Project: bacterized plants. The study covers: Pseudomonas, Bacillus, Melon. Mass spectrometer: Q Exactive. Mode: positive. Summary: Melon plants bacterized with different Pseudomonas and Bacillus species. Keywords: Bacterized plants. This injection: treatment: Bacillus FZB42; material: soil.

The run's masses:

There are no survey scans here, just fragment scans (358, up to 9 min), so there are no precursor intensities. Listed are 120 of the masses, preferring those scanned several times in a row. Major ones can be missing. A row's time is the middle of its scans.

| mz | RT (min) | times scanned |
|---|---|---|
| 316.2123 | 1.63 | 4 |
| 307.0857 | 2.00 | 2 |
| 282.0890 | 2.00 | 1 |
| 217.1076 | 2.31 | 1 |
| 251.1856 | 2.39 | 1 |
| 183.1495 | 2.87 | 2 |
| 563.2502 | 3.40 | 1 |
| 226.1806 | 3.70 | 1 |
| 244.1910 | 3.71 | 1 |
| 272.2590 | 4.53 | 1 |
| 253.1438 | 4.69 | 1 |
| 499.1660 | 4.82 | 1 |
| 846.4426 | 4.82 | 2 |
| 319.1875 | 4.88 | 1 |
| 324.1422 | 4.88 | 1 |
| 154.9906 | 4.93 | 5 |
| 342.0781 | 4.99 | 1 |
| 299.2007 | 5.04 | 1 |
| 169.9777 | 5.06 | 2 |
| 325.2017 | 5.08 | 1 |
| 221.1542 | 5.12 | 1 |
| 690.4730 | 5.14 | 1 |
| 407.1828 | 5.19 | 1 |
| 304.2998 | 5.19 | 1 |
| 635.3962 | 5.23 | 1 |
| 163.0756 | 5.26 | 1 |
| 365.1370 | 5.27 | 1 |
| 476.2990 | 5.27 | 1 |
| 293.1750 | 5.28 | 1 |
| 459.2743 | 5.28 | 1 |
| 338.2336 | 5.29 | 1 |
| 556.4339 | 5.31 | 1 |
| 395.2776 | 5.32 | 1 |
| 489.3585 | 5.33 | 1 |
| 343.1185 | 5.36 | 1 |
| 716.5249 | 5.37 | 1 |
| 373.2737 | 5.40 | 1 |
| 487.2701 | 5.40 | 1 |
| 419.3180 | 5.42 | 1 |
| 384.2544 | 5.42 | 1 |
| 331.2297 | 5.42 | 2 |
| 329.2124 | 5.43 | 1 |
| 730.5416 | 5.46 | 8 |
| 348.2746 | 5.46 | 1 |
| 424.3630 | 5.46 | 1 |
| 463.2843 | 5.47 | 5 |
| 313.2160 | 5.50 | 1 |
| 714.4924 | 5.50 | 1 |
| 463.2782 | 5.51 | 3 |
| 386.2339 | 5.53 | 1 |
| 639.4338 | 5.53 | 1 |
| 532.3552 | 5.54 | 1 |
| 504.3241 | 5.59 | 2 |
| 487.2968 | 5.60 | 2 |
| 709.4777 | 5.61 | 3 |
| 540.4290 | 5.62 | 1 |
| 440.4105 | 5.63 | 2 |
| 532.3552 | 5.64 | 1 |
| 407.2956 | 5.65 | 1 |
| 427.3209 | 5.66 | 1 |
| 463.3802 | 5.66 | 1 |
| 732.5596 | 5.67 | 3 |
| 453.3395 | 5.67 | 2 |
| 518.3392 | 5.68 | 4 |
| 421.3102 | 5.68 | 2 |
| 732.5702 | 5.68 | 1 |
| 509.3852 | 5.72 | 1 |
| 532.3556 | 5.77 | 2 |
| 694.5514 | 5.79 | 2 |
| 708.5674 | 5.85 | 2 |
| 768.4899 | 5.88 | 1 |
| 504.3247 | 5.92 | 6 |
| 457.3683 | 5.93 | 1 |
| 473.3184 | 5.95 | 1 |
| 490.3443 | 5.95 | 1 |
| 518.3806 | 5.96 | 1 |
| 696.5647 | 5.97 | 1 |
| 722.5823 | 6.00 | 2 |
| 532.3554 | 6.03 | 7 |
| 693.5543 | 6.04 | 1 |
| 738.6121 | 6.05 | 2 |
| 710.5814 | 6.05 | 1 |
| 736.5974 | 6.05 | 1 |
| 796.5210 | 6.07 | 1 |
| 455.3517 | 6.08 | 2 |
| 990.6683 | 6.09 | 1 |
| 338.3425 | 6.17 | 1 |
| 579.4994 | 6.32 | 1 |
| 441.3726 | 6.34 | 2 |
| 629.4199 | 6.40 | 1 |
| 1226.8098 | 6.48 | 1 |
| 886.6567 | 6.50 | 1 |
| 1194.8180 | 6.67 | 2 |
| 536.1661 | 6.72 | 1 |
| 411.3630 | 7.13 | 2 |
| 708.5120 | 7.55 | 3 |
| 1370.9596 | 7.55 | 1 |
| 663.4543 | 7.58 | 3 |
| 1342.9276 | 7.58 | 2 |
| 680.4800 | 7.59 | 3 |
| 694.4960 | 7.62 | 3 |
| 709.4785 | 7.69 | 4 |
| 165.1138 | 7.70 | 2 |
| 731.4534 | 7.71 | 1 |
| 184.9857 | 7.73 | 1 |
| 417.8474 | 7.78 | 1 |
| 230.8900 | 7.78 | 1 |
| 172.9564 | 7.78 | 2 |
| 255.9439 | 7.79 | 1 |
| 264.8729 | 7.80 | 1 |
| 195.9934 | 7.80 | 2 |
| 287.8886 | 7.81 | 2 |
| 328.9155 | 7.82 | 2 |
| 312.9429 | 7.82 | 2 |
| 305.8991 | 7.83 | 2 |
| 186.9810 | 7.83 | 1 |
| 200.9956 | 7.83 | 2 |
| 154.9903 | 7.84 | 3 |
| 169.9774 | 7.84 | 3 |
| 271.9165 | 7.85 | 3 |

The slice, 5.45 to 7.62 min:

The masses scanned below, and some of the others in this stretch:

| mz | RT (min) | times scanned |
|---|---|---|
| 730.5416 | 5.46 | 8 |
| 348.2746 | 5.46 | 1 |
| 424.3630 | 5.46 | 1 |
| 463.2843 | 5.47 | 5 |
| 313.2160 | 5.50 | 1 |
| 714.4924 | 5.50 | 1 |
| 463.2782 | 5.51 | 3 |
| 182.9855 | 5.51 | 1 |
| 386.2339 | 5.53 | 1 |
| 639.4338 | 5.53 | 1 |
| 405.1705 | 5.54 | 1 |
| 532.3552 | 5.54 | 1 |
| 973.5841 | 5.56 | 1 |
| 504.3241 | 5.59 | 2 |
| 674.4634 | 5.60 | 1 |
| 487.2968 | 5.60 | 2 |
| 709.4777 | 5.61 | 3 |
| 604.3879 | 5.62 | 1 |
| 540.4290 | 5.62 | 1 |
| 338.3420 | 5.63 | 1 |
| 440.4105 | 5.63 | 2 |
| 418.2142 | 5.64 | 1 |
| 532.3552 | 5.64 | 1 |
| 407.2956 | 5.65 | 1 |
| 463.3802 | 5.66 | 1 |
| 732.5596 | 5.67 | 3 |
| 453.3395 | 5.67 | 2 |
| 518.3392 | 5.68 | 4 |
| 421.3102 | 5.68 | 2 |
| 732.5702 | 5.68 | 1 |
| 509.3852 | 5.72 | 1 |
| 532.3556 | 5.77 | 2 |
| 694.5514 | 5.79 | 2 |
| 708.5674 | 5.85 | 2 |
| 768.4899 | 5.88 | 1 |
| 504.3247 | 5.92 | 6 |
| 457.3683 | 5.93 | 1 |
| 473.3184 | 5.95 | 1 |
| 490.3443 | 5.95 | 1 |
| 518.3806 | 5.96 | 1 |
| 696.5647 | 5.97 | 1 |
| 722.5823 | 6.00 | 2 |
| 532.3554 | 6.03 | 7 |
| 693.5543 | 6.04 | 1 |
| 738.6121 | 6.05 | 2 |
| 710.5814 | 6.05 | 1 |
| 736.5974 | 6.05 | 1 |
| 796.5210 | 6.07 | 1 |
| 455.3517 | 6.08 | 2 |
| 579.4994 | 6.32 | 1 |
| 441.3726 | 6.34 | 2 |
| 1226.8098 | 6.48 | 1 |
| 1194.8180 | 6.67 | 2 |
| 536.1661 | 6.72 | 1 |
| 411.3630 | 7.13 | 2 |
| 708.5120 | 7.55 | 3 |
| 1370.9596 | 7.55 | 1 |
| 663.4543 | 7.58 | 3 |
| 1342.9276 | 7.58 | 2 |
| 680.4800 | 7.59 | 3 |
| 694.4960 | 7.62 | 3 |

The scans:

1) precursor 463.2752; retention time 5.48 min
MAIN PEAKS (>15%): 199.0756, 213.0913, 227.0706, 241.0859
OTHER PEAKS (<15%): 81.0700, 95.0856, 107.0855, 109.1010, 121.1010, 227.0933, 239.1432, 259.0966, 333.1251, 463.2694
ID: Small ions: 109.1010 C8H13+, 107.0855 C8H11+, 95.0856 C7H11+, 81.0700 C6H9+.

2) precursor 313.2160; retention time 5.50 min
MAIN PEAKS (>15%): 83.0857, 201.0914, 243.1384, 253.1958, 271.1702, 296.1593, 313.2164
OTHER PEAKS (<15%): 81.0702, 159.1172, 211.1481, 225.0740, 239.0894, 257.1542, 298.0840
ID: Composition C21H29O2+; not identified further. Estimated probability 0.98.
Candidates for C21H28O2 [M+H]+, with the chance of each:
  COc1cc2c(OC)cc3c(c2cc1C(C)C)CCCC3(C)C, p=7%
  COc1cc2c3c(cc(OC)c2cc1C(C)C)C(C)(C)CCC3, p=5%
  COc1c(C(C)C)cc2ccc3c(c2c1OC)CCCC3(C)C, p=5%
  COc1cc2c(cc1C(C)C)C(=O)C=C1C(C)(C)CCCC12C, p=3%
  none of these, p=80%
Peak assignments:
  313.2164 = C21H29O2+ precursor
  271.1702 = C18H23O2+ loss of C3H6
  257.1542 = C17H21O2+ loss of C4H8
  253.1958 = C19H25+ loss of C2H4O2
  243.1384 = C16H19O2+ loss of C5H10
  211.1481 = C16H19+
  201.0914 = C13H13O2+
  159.1172 = C12H15+
  83.0857 = C6H11+
  81.0702 = C6H9+

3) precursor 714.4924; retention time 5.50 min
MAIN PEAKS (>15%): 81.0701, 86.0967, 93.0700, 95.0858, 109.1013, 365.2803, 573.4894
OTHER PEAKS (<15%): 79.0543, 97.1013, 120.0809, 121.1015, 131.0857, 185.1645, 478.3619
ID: Small ions: 121.1015 C9H13+, 120.0809 C8H10N+, 109.1013 C8H13+, 97.1013 C7H13+, 95.0858 C7H11+, 93.0700 C7H9+, 86.0967 C5H12N+, 81.0701 C6H9+, 79.0543 C6H7+. Often a marker: 86.0967 (leucine or isoleucine immonium); isomers are possible.

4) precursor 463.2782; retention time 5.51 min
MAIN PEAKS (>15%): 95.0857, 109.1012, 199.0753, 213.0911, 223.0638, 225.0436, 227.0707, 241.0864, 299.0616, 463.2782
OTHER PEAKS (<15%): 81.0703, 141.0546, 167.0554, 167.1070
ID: Likely siloxane background ion. This scan alone may not settle the call. Estimated probability 0.92.

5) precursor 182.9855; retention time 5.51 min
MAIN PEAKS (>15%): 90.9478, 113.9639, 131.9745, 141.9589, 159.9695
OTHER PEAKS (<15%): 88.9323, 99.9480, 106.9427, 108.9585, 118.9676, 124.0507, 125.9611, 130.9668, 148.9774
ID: Likely inorganic or metal-containing ion. Estimated probability 0.80.

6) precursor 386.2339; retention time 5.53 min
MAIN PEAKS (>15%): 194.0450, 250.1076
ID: Ion C23H32NO4+, likely [M+H]+ of C23H31NO4; structure open. Estimated probability 0.72.
Peak assignments:
  250.1076 = C13H16NO4+
  194.0450 = C9H8NO4+

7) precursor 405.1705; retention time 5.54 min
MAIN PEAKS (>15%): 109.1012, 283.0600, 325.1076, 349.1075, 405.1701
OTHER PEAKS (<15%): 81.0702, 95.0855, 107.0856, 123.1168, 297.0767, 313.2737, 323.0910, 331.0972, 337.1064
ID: Ion C25H25O5+, likely [M+H]+ of C25H24O5; structure open. Estimated probability 0.72. Class: Isoflavonoids.
Peak assignments:
  405.1701 = C25H25O5+ precursor
  349.1075 = C21H17O5+ loss of C4H8
  337.1064 = C20H17O5+ loss of C5H8
  331.0972 = C21H15O4+ loss of C4H10O
  325.1076 = C19H17O5+ loss of C6H8
  323.0910 = C19H15O5+ loss of C6H10
  297.0767 = C17H13O5+
  283.0600 = C16H11O5+
  123.1168 = C9H15+
  109.1012 = C8H13+
  107.0856 = C8H11+
  95.0855 = C7H11+
  81.0702 = C6H9+

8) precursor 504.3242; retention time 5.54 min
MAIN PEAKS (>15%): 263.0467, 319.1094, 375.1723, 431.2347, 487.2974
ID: Tentatively CC(C)(C)c1cc2c(c(C(C)(C)C)c1)OP(=O)(O)Oc1c(cc(C(C)(C)C)cc1C(C)(C)C)C2 (C29H43O4P, [M+NH4]+). Estimated probability 0.63.
Candidates for C29H43O4P [M+NH4]+, with the chance of each:
  CC(C)(C)c1cc2c(c(C(C)(C)C)c1)OP(=O)(O)Oc1c(cc(C(C)(C)C)cc1C(C)(C)C)C2, p=63%
  none of these, p=37%
Peak assignments:
  487.2974 = C29H44O4P+ loss of NH3
  431.2347 = C25H36O4P+ loss of C4H11N
  375.1723 = C21H28O4P+
  319.1094 = C17H20O4P+
  263.0467 = C13H12O4P+

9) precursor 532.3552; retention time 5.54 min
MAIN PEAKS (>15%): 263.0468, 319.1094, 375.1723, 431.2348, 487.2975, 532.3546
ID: Tentative composition C24H54NO9S+. This scan alone may not settle the call. Much of the strong signal is not assigned to this ion.

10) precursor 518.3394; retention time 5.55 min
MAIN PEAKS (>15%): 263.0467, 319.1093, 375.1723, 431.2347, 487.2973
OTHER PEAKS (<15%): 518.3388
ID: Mass differences fit CH5N to 487.2973. Ranked ion formulas (unconfirmed): C30H49NO4P+ 0.17.

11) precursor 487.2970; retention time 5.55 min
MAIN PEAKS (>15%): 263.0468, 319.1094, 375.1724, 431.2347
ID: Elutes with scan 8, and the two masses fit one molecule, C29H43O4P, as [M+NH4]+ there and [M+H]+ here. Tentatively CC(C)(C)c1cc2c(c(C(C)(C)C)c1)OP(=O)(O)Oc1c(cc(C(C)(C)C)cc1C(C)(C)C)C2 (C29H43O4P, [M+H]+). Estimated probability 0.54. Class: Organic phosphoric acids and derivatives.
Candidates for C29H43O4P [M+H]+, with the chance of each:
  CC(C)(C)c1cc2c(c(C(C)(C)C)c1)OP(=O)(O)Oc1c(cc(C(C)(C)C)cc1C(C)(C)C)C2, p=54%
  CC(C)(C)c1ccc2c(C(C)(C)C)c1Cc1c(C(C)(C)C)ccc(c1C(C)(C)C)OP(=O)(O)O2, p=4%
  COP1(=O)Oc2c(cc(C(C)(C)C)cc2C(C)(C)C)-c2cc(C(C)(C)C)cc(C(C)(C)C)c2O1, p=4%
  CC(C)(C)c1cc2c(c(C(C)(C)C)c1)Cc1c(cc(C(C)(C)C)cc1C(C)(C)C)OP(=O)(O)O2, p=4%
  none of these, p=34%
Peak assignments:
  431.2347 = C25H36O4P+ loss of C4H8
  375.1724 = C21H28O4P+
  319.1094 = C17H20O4P+
  263.0468 = C13H12O4P+

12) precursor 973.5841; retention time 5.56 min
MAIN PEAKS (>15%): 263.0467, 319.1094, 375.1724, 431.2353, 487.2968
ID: Appears at about the same time as scan 8, and the two masses fit one molecule, C29H43O4P, as [M+NH4]+ there and [2M+H]+ here. The ion is then C58H87O8P2+.

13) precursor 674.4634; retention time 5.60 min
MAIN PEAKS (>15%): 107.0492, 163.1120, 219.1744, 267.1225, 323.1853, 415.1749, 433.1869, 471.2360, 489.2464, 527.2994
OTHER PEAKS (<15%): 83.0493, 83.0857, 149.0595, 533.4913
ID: [M+NH4]+ of C39H60O8, probably CC(C)(C)c1cc(CCC(=O)OCC(CO)(CO)COC(=O)CCc2cc(C(C)(C)C)c(O)c(C(C)(C)C)c2)cc(C(C)(C)C)c1O. Estimated probability 0.77. Class: Benzene and substituted derivatives.
Candidates for C39H60O8 [M+NH4]+, with the chance of each:
  CC(C)(C)c1cc(CCC(=O)OCC(CO)(CO)COC(=O)CCc2cc(C(C)(C)C)c(O)c(C(C)(C)C)c2)cc(C(C)(C)C)c1O, p=77%
  none of these, p=23%
Peak assignments:
  489.2464 = C27H37O8+
  433.1869 = C23H29O8+
  323.1853 = C18H27O5+
  267.1225 = C14H19O5+
  219.1744 = C15H23O+ from *Cc1cc(C(C)(C)C)c(O)c(C(C)(C)C)c1
  163.1120 = C11H15O+
  149.0595 = C9H9O2+
  107.0492 = C7H7O+ hydroxybenzyl
  83.0857 = C6H11+
  83.0493 = C5H7O+

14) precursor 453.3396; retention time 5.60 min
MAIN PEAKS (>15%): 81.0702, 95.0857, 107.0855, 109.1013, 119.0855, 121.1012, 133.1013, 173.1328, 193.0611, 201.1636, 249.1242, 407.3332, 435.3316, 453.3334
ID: Composition C30H45O3+; not identified further. This scan alone may not settle the call. Estimated probability 0.98.
Peak assignments:
  453.3334 = C30H45O3+ precursor
  407.3332 = C29H43O+ loss of CH2O2
  201.1636 = C15H21+
  173.1328 = C13H17+
  133.1013 = C10H13+
  121.1012 = C9H13+
  119.0855 = C9H11+
  109.1013 = C8H13+
  107.0855 = C8H11+
  95.0857 = C7H11+
  81.0702 = C6H9+

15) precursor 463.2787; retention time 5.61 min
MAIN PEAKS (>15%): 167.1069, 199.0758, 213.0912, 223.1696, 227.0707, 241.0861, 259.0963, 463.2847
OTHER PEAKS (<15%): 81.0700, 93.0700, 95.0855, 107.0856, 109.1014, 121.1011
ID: Likely siloxane background ion. This scan alone may not settle the call. Estimated probability 0.86.

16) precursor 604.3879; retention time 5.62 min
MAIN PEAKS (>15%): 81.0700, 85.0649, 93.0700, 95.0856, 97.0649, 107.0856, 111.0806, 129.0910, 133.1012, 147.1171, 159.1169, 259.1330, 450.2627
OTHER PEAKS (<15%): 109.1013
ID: Tentatively Tetronomycin, C=C1OC(=O)C(C(=O)C(C)C2C(C)CCCC2C=C(CO)C2OC(C=CCC3CCC(C(C)OC)O3)CCC2C)=C1O (C34H50O8, [M+NH4]+). Estimated probability 0.64.
Candidates for C34H50O8 [M+NH4]+, with the chance of each:
  Tetronomycin, C=C1OC(=O)C(C(=O)C(C)C2C(C)CCCC2C=C(CO)C2OC(C=CCC3CCC(C(C)OC)O3)CCC2C)=C1O, p=64%
  none of these, p=36%
Peak assignments:
  259.1330 = C16H19O3+
  159.1169 = C12H15+
  147.1171 = C11H15+
  133.1012 = C10H13+
  129.0910 = C7H13O2+
  111.0806 = C7H11O+
  109.1013 = C8H13+
  107.0856 = C8H11+
  97.0649 = C6H9O+
  95.0856 = C7H11+
  93.0700 = C7H9+
  85.0649 = C5H9O+
  81.0700 = C6H9+

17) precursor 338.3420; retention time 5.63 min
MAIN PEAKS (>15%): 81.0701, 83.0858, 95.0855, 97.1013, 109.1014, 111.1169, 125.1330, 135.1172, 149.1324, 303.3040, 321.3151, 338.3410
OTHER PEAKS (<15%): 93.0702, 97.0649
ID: Ion C22H44NO+, likely [M+H]+ of C22H43NO; structure open. Estimated probability 0.95. Class: Fatty Acyls.
Peak assignments:
  338.3410 = C22H44NO+ precursor
  321.3151 = C22H41O+ loss of NH3
  303.3040 = C22H39+ loss of H2O + NH3
  149.1324 = C11H17+
  135.1172 = C10H15+
  125.1330 = C9H17+
  111.1169 = C8H15+
  109.1014 = C8H13+
  97.1013 = C7H13+
  97.0649 = C6H9O+
  95.0855 = C7H11+
  93.0702 = C7H9+
  83.0858 = C6H11+
  81.0701 = C6H9+

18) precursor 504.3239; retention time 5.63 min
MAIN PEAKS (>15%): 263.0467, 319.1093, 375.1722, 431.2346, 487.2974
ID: Tentatively CC(C)(C)c1cc2c(c(C(C)(C)C)c1)OP(=O)(O)Oc1c(cc(C(C)(C)C)cc1C(C)(C)C)C2 (C29H43O4P, [M+NH4]+). Estimated probability 0.63.
Candidates for C29H43O4P [M+NH4]+, with the chance of each:
  CC(C)(C)c1cc2c(c(C(C)(C)C)c1)OP(=O)(O)Oc1c(cc(C(C)(C)C)cc1C(C)(C)C)C2, p=63%
  none of these, p=37%
Peak assignments:
  487.2974 = C29H44O4P+ loss of NH3
  431.2346 = C25H36O4P+ loss of C4H11N
  375.1722 = C21H28O4P+
  319.1093 = C17H20O4P+
  263.0467 = C13H12O4P+

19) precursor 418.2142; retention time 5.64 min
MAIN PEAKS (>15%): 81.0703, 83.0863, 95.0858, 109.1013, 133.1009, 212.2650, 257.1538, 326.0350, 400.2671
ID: Small ions: 109.1013 C8H13+, 95.0858 C7H11+, 83.0863 C6H11+, 81.0703 C6H9+.

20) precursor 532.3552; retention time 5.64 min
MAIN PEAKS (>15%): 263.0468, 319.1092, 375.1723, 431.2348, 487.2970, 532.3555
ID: Mass differences fit C2H7N to 487.2970. Ranked ion formulas (unconfirmed): C31H51NO4P+ 0.18.

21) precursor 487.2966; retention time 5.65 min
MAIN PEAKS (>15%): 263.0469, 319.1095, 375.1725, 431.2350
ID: Elutes with scan 8, and together they fit one molecule, C29H43O4P, as [M+NH4]+ there and [M+H]+ here. Tentatively CC(C)(C)c1cc2c(c(C(C)(C)C)c1)OP(=O)(O)Oc1c(cc(C(C)(C)C)cc1C(C)(C)C)C2 (C29H43O4P, [M+H]+). Estimated probability 0.54. Class: Organic phosphoric acids and derivatives.
Candidates for C29H43O4P [M+H]+, with the chance of each:
  CC(C)(C)c1cc2c(c(C(C)(C)C)c1)OP(=O)(O)Oc1c(cc(C(C)(C)C)cc1C(C)(C)C)C2, p=54%
  CC(C)(C)c1ccc2c(C(C)(C)C)c1Cc1c(C(C)(C)C)ccc(c1C(C)(C)C)OP(=O)(O)O2, p=4%
  COP1(=O)Oc2c(cc(C(C)(C)C)cc2C(C)(C)C)-c2cc(C(C)(C)C)cc(C(C)(C)C)c2O1, p=4%
  CC(C)(C)c1cc2c(c(C(C)(C)C)c1)Cc1c(cc(C(C)(C)C)cc1C(C)(C)C)OP(=O)(O)O2, p=4%
  none of these, p=34%
Peak assignments:
  431.2350 = C25H36O4P+ loss of C4H8
  375.1725 = C21H28O4P+
  319.1095 = C17H20O4P+
  263.0469 = C13H12O4P+

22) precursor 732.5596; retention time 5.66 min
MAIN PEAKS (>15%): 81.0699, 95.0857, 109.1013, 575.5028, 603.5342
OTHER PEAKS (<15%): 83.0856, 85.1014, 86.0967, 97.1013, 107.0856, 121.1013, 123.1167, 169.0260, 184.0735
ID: Ion C40H79NO8P+, likely [M+NH4]+ of C40H75O8P; structure open. Estimated probability 0.96. Class: Glycerophospholipids.
Peak assignments:
  603.5342 = C39H71O4+
  575.5028 = C37H67O4+
  184.0735 = C5H15NO4P+
  169.0260 = C4H10O5P+
  123.1167 = C9H15+
  121.1013 = C9H13+
  109.1013 = C8H13+
  107.0856 = C8H11+
  97.1013 = C7H13+
  95.0857 = C7H11+
  85.1014 = C6H13+
  83.0856 = C6H11+
  81.0699 = C6H9+

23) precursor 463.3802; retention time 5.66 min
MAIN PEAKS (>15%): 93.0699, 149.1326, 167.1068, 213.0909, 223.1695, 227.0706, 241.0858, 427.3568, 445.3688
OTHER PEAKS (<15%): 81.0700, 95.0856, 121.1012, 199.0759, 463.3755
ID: Ion C29H51O4+, likely [M+H]+ of C29H50O4; structure open. Estimated probability 0.84.
Peak assignments:
  463.3755 = C29H51O4+ precursor
  445.3688 = C29H49O3+ loss of H2O
  427.3568 = C29H47O2+ loss of 2 H2O
  223.1695 = C14H23O2+
  167.1068 = C10H15O2+
  149.1326 = C11H17+
  121.1012 = C9H13+
  95.0856 = C7H11+
  93.0699 = C7H9+
  81.0700 = C6H9+

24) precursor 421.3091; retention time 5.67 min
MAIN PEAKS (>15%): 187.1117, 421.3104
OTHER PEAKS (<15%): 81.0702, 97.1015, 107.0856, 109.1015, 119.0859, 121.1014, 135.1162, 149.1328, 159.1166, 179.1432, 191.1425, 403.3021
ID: Composition C29H41O2+; not identified further. Estimated probability 0.97. Class: Prenol lipids. This scan alone may not settle the call.
Peak assignments:
  421.3104 = C29H41O2+ precursor
  403.3021 = C29H39O+ loss of H2O
  191.1425 = C13H19O+
  187.1117 = C13H15O+
  179.1432 = C12H19O+
  159.1166 = C12H15+
  149.1328 = C11H17+
  135.1162 = C10H15+
  121.1014 = C9H13+
  119.0859 = C9H11+
  109.1015 = C8H13+
  107.0856 = C8H11+
  97.1015 = C7H13+
  81.0702 = C6H9+

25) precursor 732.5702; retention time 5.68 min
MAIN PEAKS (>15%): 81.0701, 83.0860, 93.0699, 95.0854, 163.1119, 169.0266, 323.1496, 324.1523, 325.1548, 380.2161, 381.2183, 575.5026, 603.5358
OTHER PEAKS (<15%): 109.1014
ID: Small ions: 109.1014 C8H13+, 95.0854 C7H11+, 93.0699 C7H9+, 83.0860 C6H11+, 81.0701 C6H9+.

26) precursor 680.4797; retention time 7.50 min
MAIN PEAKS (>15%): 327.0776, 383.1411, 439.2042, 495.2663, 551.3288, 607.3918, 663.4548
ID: [M+NH4]+ of C42H63O4P, probably Tris(2,4-di-tert-butylphenyl)phosphate, CC(C)(C)c1ccc(OP(=O)(Oc2ccc(C(C)(C)C)cc2C(C)(C)C)Oc2ccc(C(C)(C)C)cc2C(C)(C)C)c(C(C)(C)C)c1. Estimated probability 0.84. Class: Organic phosphoric acids and derivatives.
Candidates for C42H63O4P [M+NH4]+, with the chance of each:
  Tris(2,4-di-tert-butylphenyl)phosphate, CC(C)(C)c1ccc(OP(=O)(Oc2ccc(C(C)(C)C)cc2C(C)(C)C)Oc2ccc(C(C)(C)C)cc2C(C)(C)C)c(C(C)(C)C)c1, p=84%
  none of these, p=16%
Peak assignments:
  663.4548 = C42H64O4P+ loss of NH3
  607.3918 = C38H56O4P+ loss of C4H11N
  551.3288 = C34H48O4P+
  495.2663 = C30H40O4P+
  439.2042 = C26H32O4P+
  383.1411 = C22H24O4P+
  327.0776 = C18H16O4P+

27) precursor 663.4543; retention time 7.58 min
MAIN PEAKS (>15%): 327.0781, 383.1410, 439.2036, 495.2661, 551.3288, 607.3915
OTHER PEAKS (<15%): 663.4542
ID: Comes out with scan 26, and the two masses fit one molecule, C42H63O4P, as [M+NH4]+ there and [M+H]+ here. Tris(2,4-di-tert-butylphenyl)phosphate, CC(C)(C)c1ccc(OP(=O)(Oc2ccc(C(C)(C)C)cc2C(C)(C)C)Oc2ccc(C(C)(C)C)cc2C(C)(C)C)c(C(C)(C)C)c1; C42H63O4P, [M+H]+. No standard was run. Estimated probability 0.91. Class: Organic phosphoric acids and derivatives.
Candidates for C42H63O4P [M+H]+, with the chance of each:
  Tris(2,4-di-tert-butylphenyl)phosphate, CC(C)(C)c1ccc(OP(=O)(Oc2ccc(C(C)(C)C)cc2C(C)(C)C)Oc2ccc(C(C)(C)C)cc2C(C)(C)C)c(C(C)(C)C)c1, p=91%
  none of these, p=9%
Peak assignments:
  663.4542 = C42H64O4P+ precursor
  607.3915 = C38H56O4P+ loss of C4H8
  551.3288 = C34H48O4P+
  495.2661 = C30H40O4P+
  439.2036 = C26H32O4P+
  383.1410 = C22H24O4P+

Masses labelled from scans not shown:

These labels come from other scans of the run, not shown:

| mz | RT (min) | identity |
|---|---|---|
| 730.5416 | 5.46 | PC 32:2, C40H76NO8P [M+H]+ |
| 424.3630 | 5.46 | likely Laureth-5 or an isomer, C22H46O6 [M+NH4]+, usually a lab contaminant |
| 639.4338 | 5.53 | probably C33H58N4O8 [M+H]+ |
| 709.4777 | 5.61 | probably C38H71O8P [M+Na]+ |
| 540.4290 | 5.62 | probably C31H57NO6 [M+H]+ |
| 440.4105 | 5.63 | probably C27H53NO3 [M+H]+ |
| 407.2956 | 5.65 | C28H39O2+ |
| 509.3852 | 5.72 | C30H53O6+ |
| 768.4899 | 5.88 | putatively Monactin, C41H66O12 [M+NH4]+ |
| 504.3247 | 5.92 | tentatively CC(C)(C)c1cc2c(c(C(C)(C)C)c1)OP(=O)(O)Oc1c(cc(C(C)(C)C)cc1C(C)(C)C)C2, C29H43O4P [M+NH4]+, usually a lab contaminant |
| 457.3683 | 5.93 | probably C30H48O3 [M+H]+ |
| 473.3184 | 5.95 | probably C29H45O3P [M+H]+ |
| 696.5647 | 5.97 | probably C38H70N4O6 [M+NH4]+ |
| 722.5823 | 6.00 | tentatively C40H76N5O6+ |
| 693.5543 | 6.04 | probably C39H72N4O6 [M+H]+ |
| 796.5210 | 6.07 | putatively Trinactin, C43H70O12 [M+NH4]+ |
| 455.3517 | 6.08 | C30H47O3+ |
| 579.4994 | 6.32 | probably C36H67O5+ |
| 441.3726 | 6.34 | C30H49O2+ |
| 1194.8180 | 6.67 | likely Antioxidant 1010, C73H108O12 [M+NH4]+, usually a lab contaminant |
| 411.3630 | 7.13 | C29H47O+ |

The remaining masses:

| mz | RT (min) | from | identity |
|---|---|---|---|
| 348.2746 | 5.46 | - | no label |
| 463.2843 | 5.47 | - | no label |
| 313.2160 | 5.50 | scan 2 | C21H29O2+ |
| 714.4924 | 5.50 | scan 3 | no label |
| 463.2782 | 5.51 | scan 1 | no label |
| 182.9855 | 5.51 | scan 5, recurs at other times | probably an inorganic or metal-containing ion (perhaps background, or a peak's tail) |
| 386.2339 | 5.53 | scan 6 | probably C23H31NO4 [M+H]+ |
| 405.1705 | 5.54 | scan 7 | probably C25H24O5 [M+H]+ |
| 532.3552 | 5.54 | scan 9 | tentatively C24H54NO9S+ (the spectrum may be mixed) |
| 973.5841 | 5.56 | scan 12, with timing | probably [2M+H]+ of the molecule that gives 487.2968 (C29H43O4P), usually a lab contaminant |
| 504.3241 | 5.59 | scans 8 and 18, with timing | probably [M+NH4]+ of the molecule that gives 487.2968 (C29H43O4P), usually a lab contaminant |
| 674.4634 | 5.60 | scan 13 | likely CC(C)(C)c1cc(CCC(=O)OCC(CO)(CO)COC(=O)CCc2cc(C(C)(C)C)c(O)c(C(C)(C)C)c2)cc(C(C)(C)C)c1O, C39H60O8 [M+NH4]+, usually a lab contaminant |
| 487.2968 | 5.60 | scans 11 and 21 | tentatively CC(C)(C)c1cc2c(c(C(C)(C)C)c1)OP(=O)(O)Oc1c(cc(C(C)(C)C)cc1C(C)(C)C)C2, C29H43O4P [M+H]+, usually a lab contaminant |
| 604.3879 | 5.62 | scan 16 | tentatively Tetronomycin, C34H50O8 [M+NH4]+ |
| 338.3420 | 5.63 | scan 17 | probably C22H43NO [M+H]+ |
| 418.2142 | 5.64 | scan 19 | no label |
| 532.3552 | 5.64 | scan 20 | no label |
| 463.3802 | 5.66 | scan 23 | probably C29H50O4 [M+H]+ |
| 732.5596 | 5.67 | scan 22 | probably C40H75O8P [M+NH4]+ |
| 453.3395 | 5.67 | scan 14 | probably C30H45O3+ |
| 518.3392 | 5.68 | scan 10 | no label |
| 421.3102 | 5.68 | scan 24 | probably C29H41O2+ |
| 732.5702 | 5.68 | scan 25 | no label |
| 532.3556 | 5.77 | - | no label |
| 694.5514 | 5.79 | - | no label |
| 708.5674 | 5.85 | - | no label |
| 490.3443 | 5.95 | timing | probably [M+NH4]+ of the molecule that gives 473.3184 (C29H45O3P) |
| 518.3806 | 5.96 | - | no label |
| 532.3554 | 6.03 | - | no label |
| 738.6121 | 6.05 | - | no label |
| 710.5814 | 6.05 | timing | probably [M+NH4]+ of the molecule that gives 693.5543 (C39H72N4O6) |
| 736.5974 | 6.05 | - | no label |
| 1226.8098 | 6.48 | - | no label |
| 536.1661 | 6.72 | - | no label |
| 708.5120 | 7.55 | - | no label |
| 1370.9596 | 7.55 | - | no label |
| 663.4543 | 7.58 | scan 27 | Tris(2,4-di-tert-butylphenyl)phosphate, C42H63O4P [M+H]+, usually a lab contaminant |
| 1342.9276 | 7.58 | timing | probably [2M+NH4]+ of the molecule that gives 663.4543 (Tris(2,4-di-tert-butylphenyl)phosphate), usually a lab contaminant |
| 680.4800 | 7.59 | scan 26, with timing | probably [M+NH4]+ of the molecule that gives 663.4543 (Tris(2,4-di-tert-butylphenyl)phosphate), usually a lab contaminant |
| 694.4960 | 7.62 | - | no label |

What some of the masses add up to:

- At 5.60 min, 3 masses probably come from one molecule, tentatively CC(C)(C)c1cc2c(c(C(C)(C)C)c1)OP(=O)(O)Oc1c(cc(C(C)(C)C)cc1C(C)(C)C)C2 (C29H43O4P), usually a lab contaminant: 487.2968 [M+H]+, 504.3241 [M+NH4]+ and 973.5841 [2M+H]+.
- At 5.95 min, 2 masses probably come from one molecule, C29H45O3P: 473.3184 [M+H]+ and 490.3443 [M+NH4]+.
- At 6.04 min, 2 masses probably come from one molecule, C39H72N4O6: 693.5543 [M+H]+ and 710.5814 [M+NH4]+.
- At 7.58 min, 3 masses probably come from one molecule, Tris(2,4-di-tert-butylphenyl)phosphate (C42H63O4P), usually a lab contaminant: 663.4543 [M+H]+, 680.4800 [M+NH4]+ and 1342.9276 [2M+NH4]+.